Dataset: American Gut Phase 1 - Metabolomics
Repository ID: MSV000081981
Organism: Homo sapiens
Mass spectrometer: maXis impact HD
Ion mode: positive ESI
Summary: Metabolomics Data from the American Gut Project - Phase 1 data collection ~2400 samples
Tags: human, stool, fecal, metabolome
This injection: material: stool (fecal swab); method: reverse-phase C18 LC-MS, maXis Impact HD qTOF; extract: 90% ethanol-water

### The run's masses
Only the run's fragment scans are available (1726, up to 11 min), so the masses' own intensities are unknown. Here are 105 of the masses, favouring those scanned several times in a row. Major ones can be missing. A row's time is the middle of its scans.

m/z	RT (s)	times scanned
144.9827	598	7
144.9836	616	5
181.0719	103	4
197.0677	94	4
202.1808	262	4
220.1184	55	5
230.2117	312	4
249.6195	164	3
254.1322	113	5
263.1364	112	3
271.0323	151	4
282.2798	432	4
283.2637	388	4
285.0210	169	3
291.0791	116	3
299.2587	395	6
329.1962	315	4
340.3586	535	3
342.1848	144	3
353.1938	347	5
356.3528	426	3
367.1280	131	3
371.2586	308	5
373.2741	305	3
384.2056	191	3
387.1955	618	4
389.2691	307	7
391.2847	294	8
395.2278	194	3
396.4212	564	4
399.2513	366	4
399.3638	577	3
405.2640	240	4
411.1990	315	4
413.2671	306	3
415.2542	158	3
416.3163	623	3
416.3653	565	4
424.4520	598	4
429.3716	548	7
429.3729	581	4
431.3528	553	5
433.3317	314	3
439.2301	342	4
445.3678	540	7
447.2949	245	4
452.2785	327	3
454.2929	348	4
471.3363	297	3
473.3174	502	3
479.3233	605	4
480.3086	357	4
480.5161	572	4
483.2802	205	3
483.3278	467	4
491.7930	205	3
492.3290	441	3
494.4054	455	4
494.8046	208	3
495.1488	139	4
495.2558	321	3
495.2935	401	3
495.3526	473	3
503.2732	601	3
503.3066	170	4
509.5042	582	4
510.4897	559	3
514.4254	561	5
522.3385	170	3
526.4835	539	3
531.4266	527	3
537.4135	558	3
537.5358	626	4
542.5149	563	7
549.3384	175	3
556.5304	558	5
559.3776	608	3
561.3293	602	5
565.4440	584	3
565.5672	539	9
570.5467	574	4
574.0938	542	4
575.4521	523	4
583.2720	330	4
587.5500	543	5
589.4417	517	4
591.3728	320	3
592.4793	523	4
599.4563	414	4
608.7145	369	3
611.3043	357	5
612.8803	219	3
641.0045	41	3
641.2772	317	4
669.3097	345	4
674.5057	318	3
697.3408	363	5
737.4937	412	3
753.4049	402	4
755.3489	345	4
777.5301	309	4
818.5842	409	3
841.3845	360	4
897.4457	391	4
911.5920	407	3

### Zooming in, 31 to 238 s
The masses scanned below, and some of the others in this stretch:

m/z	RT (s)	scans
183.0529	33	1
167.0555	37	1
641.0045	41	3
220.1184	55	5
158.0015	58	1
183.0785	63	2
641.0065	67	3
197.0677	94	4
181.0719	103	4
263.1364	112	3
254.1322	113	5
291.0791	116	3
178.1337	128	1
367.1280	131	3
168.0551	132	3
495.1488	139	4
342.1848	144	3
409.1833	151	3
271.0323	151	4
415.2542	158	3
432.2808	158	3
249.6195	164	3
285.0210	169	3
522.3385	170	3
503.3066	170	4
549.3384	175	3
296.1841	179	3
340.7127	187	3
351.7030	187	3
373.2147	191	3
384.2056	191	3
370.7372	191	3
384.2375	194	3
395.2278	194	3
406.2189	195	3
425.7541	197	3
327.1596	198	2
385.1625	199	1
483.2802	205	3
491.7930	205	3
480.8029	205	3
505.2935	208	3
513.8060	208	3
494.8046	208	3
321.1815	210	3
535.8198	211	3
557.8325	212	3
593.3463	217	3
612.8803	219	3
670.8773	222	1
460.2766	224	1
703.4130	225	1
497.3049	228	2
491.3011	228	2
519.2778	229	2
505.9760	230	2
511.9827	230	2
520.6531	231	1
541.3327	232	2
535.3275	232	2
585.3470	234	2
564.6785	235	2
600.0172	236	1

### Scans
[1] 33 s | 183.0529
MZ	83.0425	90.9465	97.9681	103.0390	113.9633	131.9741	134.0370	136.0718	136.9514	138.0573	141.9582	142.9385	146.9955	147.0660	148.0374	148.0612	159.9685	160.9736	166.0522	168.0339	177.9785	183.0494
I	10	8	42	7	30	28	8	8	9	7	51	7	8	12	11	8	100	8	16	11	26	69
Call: Reads as inorganic or metal-containing ion. Estimated probability 0.80.

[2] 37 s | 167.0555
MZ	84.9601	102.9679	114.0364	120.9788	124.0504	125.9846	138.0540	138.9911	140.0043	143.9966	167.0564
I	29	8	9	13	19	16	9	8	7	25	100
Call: Losses from the precursor: HNCO to 124.0504. Fragments with one fitting formula: 124.0504 C5H6N3O+. No confident formula. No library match.

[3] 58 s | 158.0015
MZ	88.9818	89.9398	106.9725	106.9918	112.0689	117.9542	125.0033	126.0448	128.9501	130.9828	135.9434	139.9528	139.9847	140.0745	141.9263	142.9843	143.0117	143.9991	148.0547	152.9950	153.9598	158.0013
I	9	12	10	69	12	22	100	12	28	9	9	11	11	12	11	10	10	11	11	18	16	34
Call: Losses from the precursor: C5H8 to 89.9398. No confident formula. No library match.

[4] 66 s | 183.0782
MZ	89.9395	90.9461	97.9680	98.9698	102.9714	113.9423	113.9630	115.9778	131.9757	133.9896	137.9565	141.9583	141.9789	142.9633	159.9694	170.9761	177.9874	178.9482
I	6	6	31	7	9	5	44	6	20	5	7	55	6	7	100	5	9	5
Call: Reads as inorganic or metal-containing ion. Estimated probability 0.80.

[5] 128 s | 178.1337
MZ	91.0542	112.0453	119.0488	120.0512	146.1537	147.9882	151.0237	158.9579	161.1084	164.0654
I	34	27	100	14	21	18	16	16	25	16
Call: Ion formula probably C10H16N3+.

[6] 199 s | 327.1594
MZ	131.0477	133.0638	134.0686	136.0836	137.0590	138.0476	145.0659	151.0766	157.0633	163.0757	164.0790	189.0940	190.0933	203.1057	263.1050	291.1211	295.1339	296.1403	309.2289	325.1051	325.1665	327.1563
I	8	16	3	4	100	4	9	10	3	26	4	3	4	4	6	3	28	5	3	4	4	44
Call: Composition C20H23O4+; not identified further. A better scan would help confirm this. Estimated probability 0.98.
Ranked candidates for C20H26O6 [M+H-2H2O]+:
  Secoisolariciresinol, COc1cc(CC(CO)C(CO)Cc2ccc(O)c(OC)c2)ccc1O 10%
  not listed 90%
Peak assignments:
  137.0590 C8H9O2+
  145.0659 C10H9O+
  163.0757 C10H11O2+
  295.1339 C19H19O3+
  327.1563 C20H23O4+ precursor

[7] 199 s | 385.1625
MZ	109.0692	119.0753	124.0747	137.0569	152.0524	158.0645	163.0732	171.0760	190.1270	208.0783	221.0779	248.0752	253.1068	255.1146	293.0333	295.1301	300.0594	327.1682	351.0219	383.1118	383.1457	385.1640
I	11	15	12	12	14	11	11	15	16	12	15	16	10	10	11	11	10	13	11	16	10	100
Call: C20H26NaO6+; most likely C20H26O6 as [M+Na]+. No structure assigned. Some main peaks are unassigned, so the spectrum may be mixed.

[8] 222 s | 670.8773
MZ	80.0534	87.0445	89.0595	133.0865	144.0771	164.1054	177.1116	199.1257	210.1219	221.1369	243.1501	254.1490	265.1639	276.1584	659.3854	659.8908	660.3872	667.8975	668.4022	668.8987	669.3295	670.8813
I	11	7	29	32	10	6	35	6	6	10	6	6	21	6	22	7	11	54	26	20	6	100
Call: Fragments with one fitting formula: 144.0771 C5H10N3O2+, 89.0595 C4H9O2+, 87.0445 C4H7O2+. Often a marker: 89.0595 (polyethylene glycol unit); isomers are possible. No confident formula. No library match.

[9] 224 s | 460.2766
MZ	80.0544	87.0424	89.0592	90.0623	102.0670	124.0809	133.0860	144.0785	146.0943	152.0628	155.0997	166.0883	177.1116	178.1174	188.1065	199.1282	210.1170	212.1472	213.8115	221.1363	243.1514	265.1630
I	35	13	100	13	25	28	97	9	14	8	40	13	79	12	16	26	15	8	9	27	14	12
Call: C19H42NO11+; most likely C19H38O11 as [M+NH4]+. No structure assigned. A better scan would help confirm this. Estimated probability 0.73.
Ranked candidates for C19H38O11 [M+NH4]+:
  O=C(O)CCOCCOCCOCCOCCOCCOCCOCCOCCO 38%
  COC(=O)COCCOCCOCCOCCOCCOCCOCCOCCO 4%
  not listed 58%
Peak assignments:
  89.0592 C4H9O2+
  188.1065 C12H14NO+

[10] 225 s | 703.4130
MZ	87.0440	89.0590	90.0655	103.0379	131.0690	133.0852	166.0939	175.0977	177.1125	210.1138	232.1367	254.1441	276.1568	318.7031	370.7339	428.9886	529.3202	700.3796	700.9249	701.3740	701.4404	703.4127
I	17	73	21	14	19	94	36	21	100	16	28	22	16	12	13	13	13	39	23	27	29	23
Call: Ion formula probably C32H63O16+. This ion alone may not settle the call.

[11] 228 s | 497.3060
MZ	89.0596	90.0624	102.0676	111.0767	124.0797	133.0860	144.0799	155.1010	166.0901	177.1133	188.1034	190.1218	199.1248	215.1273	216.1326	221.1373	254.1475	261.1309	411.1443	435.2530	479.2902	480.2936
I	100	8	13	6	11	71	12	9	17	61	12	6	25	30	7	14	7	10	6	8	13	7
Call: Fragments with one fitting formula: 89.0596 C4H9O2+. Often a marker: 89.0596 (polyethylene glycol unit); isomers are possible. No confident formula. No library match.

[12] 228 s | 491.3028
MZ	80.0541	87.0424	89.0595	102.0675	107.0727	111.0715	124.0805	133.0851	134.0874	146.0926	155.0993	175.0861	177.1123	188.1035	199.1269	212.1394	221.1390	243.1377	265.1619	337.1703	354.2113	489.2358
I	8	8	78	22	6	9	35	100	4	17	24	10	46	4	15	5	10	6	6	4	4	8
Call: Ion formula probably C28H43O7+. This ion alone may not settle the call. Estimated probability 0.56.
Peak assignments:
  243.1377 C16H19O2+

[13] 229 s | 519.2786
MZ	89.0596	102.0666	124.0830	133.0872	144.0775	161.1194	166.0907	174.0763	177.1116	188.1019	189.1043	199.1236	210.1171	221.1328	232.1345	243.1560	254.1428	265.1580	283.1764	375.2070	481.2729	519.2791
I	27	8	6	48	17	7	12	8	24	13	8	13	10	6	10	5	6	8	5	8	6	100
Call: Ion formula probably C25H43O11+. A better scan would help confirm this.

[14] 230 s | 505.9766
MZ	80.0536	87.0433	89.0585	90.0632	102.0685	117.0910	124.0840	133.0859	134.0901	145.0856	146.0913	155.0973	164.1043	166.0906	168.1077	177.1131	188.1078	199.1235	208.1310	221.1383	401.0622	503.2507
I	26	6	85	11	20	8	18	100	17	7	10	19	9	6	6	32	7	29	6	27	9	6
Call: Fragments with one fitting formula: 117.0910 C6H13O2+. No confident formula. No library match.

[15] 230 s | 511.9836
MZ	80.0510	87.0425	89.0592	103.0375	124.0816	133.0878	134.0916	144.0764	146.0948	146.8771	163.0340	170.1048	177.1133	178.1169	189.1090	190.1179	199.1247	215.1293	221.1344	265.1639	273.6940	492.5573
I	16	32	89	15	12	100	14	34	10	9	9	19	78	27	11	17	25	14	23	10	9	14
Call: Fragments with one fitting formula: 144.0764 C5H10N3O2+, 89.0592 C4H9O2+. Often a marker: 89.0592 (polyethylene glycol unit); isomers are possible. No confident formula. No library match.

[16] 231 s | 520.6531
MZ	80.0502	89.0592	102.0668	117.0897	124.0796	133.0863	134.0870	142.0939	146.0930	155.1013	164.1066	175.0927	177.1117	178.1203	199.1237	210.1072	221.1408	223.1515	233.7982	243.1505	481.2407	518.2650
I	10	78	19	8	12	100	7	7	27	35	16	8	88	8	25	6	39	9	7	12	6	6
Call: Fragments with one fitting formula: 89.0592 C4H9O2+, 80.0502 C5H6N+. Often a marker: 89.0592 (polyethylene glycol unit); isomers are possible. No confident formula. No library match.

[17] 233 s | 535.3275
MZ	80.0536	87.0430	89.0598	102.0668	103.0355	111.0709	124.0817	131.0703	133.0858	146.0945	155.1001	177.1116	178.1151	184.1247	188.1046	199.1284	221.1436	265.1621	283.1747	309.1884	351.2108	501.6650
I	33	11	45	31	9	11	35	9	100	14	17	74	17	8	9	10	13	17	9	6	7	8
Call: Ion formula probably C30H47O8+. A better scan would help confirm this. Estimated probability 0.76.
Peak assignments:
  131.0703 C6H11O3+
  283.1747 C12H27O7+

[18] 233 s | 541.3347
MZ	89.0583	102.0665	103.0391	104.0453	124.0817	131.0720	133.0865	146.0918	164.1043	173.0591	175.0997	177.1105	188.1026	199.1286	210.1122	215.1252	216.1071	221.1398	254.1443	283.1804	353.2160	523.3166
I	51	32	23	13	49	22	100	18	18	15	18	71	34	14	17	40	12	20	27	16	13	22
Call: Fragments with one fitting formula: 103.0391 C4H7O3+, 102.0665 C3H8N3O+. No confident formula. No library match.

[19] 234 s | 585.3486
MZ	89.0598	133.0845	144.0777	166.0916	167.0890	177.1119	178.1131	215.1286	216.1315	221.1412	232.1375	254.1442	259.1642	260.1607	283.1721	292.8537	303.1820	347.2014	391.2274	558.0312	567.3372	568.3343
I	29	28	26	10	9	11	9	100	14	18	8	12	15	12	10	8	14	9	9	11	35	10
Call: C27H53O13+; most likely C27H52O13 as [M+H]+. No structure assigned. A better scan would help confirm this. Estimated probability 0.73.
Ranked candidates for C27H52O13 [M+H]+:
  O=C(O)CCCCCCCC(=O)OCCOCCOCCOCCOCCOCCOCCOCCOCCO (in silico) 7%
  C#CCOCCOCCOCCOCCOCCOCCOCCOCCOCCOCCOCCOCCO 5%
  not listed 88%
Peak assignments:
  89.0598 C4H9O2+
  215.1286 C11H19O4+
  567.3372 C27H51O12+

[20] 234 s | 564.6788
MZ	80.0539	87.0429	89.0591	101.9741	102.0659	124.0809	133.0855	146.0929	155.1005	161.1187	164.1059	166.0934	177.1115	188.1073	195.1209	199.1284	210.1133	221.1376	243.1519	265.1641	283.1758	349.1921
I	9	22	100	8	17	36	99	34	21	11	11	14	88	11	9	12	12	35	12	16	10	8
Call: Fragments with one fitting formula: 102.0659 C3H8N3O+, 89.0591 C4H9O2+. Often a marker: 89.0591 (polyethylene glycol unit); isomers are possible. No confident formula. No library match.

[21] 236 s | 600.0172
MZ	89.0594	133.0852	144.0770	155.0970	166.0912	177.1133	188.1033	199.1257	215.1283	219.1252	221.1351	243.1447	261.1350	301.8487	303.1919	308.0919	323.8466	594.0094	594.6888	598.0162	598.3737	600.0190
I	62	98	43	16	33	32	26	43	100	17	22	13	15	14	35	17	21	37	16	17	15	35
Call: Fragments with one fitting formula: 144.0770 C5H10N3O2+, 89.0594 C4H9O2+. Often a marker: 89.0594 (polyethylene glycol unit); isomers are possible. No confident formula. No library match.

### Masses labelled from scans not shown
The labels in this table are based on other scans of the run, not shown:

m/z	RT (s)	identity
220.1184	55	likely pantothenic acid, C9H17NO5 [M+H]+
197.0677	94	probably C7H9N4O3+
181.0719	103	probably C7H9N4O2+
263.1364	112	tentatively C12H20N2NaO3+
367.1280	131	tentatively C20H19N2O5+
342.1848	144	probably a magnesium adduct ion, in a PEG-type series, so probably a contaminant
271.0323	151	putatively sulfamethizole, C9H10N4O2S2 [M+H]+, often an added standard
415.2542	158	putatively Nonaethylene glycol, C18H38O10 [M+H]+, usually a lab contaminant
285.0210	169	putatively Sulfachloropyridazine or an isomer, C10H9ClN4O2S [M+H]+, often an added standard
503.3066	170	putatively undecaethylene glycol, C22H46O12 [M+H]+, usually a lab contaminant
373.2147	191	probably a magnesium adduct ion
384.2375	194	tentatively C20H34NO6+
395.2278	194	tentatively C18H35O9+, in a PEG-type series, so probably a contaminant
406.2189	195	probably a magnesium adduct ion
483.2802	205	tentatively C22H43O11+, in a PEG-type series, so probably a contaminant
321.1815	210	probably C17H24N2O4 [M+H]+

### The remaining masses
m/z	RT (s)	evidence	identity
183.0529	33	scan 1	probably an inorganic or metal-containing ion
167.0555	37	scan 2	unassigned
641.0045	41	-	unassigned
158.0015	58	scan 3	unassigned
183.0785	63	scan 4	probably an inorganic or metal-containing ion
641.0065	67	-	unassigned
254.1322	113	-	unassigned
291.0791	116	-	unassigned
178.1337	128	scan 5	tentatively C10H16N3+
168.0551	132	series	likely a PEG-type polymer or detergent, in a series with steps of C2H4O
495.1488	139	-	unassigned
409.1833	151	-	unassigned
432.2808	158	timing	probably [M+NH4]+ of the molecule that gives 415.2542 (putatively Nonaethylene glycol), usually a lab contaminant
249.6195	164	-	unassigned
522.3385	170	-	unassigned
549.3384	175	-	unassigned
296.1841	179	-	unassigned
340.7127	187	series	likely a PEG-type polymer or detergent, in a series with steps of C2H4O
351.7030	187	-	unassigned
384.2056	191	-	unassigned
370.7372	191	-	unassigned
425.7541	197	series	likely a PEG-type polymer or detergent, in a series with steps of C2H4O
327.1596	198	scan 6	probably C20H23O4+
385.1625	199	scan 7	probably C20H26O6 [M+Na]+ (the spectrum may be mixed)
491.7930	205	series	likely a PEG-type polymer or detergent, in a series with steps of C2H4O
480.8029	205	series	likely a PEG-type polymer or detergent, in a series with steps of C2H4O
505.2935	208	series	likely a PEG-type polymer or detergent, in a series with steps of C2H4O
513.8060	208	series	likely a PEG-type polymer or detergent, in a series with steps of C2H4O
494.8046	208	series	likely a PEG-type polymer or detergent, in a series with steps of C2H4O
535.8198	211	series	likely a PEG-type polymer or detergent, in a series with steps of C2H4O
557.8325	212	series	likely a PEG-type polymer or detergent, in a series with steps of C2H4O
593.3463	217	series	likely a PEG-type polymer or detergent, in a series with steps of C2H4O
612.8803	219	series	likely a PEG-type polymer or detergent, in a series with steps of C2H4O
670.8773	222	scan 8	unassigned
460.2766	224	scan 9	probably C19H38O11 [M+NH4]+
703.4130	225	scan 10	tentatively C32H63O16+, in a PEG-type series, so probably a contaminant
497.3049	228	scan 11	unassigned
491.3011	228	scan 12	tentatively C28H43O7+, in a PEG-type series, so probably a contaminant
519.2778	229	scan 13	tentatively C25H43O11+
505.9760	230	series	likely a PEG-type polymer or detergent, in a series with steps of C2H4O
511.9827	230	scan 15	unassigned
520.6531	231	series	likely a PEG-type polymer or detergent, in a series with steps of C2H4O
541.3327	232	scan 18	unassigned
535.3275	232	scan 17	tentatively C30H47O8+, in a PEG-type series, so probably a contaminant
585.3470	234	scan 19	probably C27H52O13 [M+H]+
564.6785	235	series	likely a PEG-type polymer or detergent, in a series with steps of C2H4O
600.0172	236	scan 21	unassigned

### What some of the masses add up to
- At 158 s, 2 masses probably come from one molecule, putatively Nonaethylene glycol (C18H38O10), usually a lab contaminant: 415.2542 [M+H]+ and 432.2808 [M+NH4]+.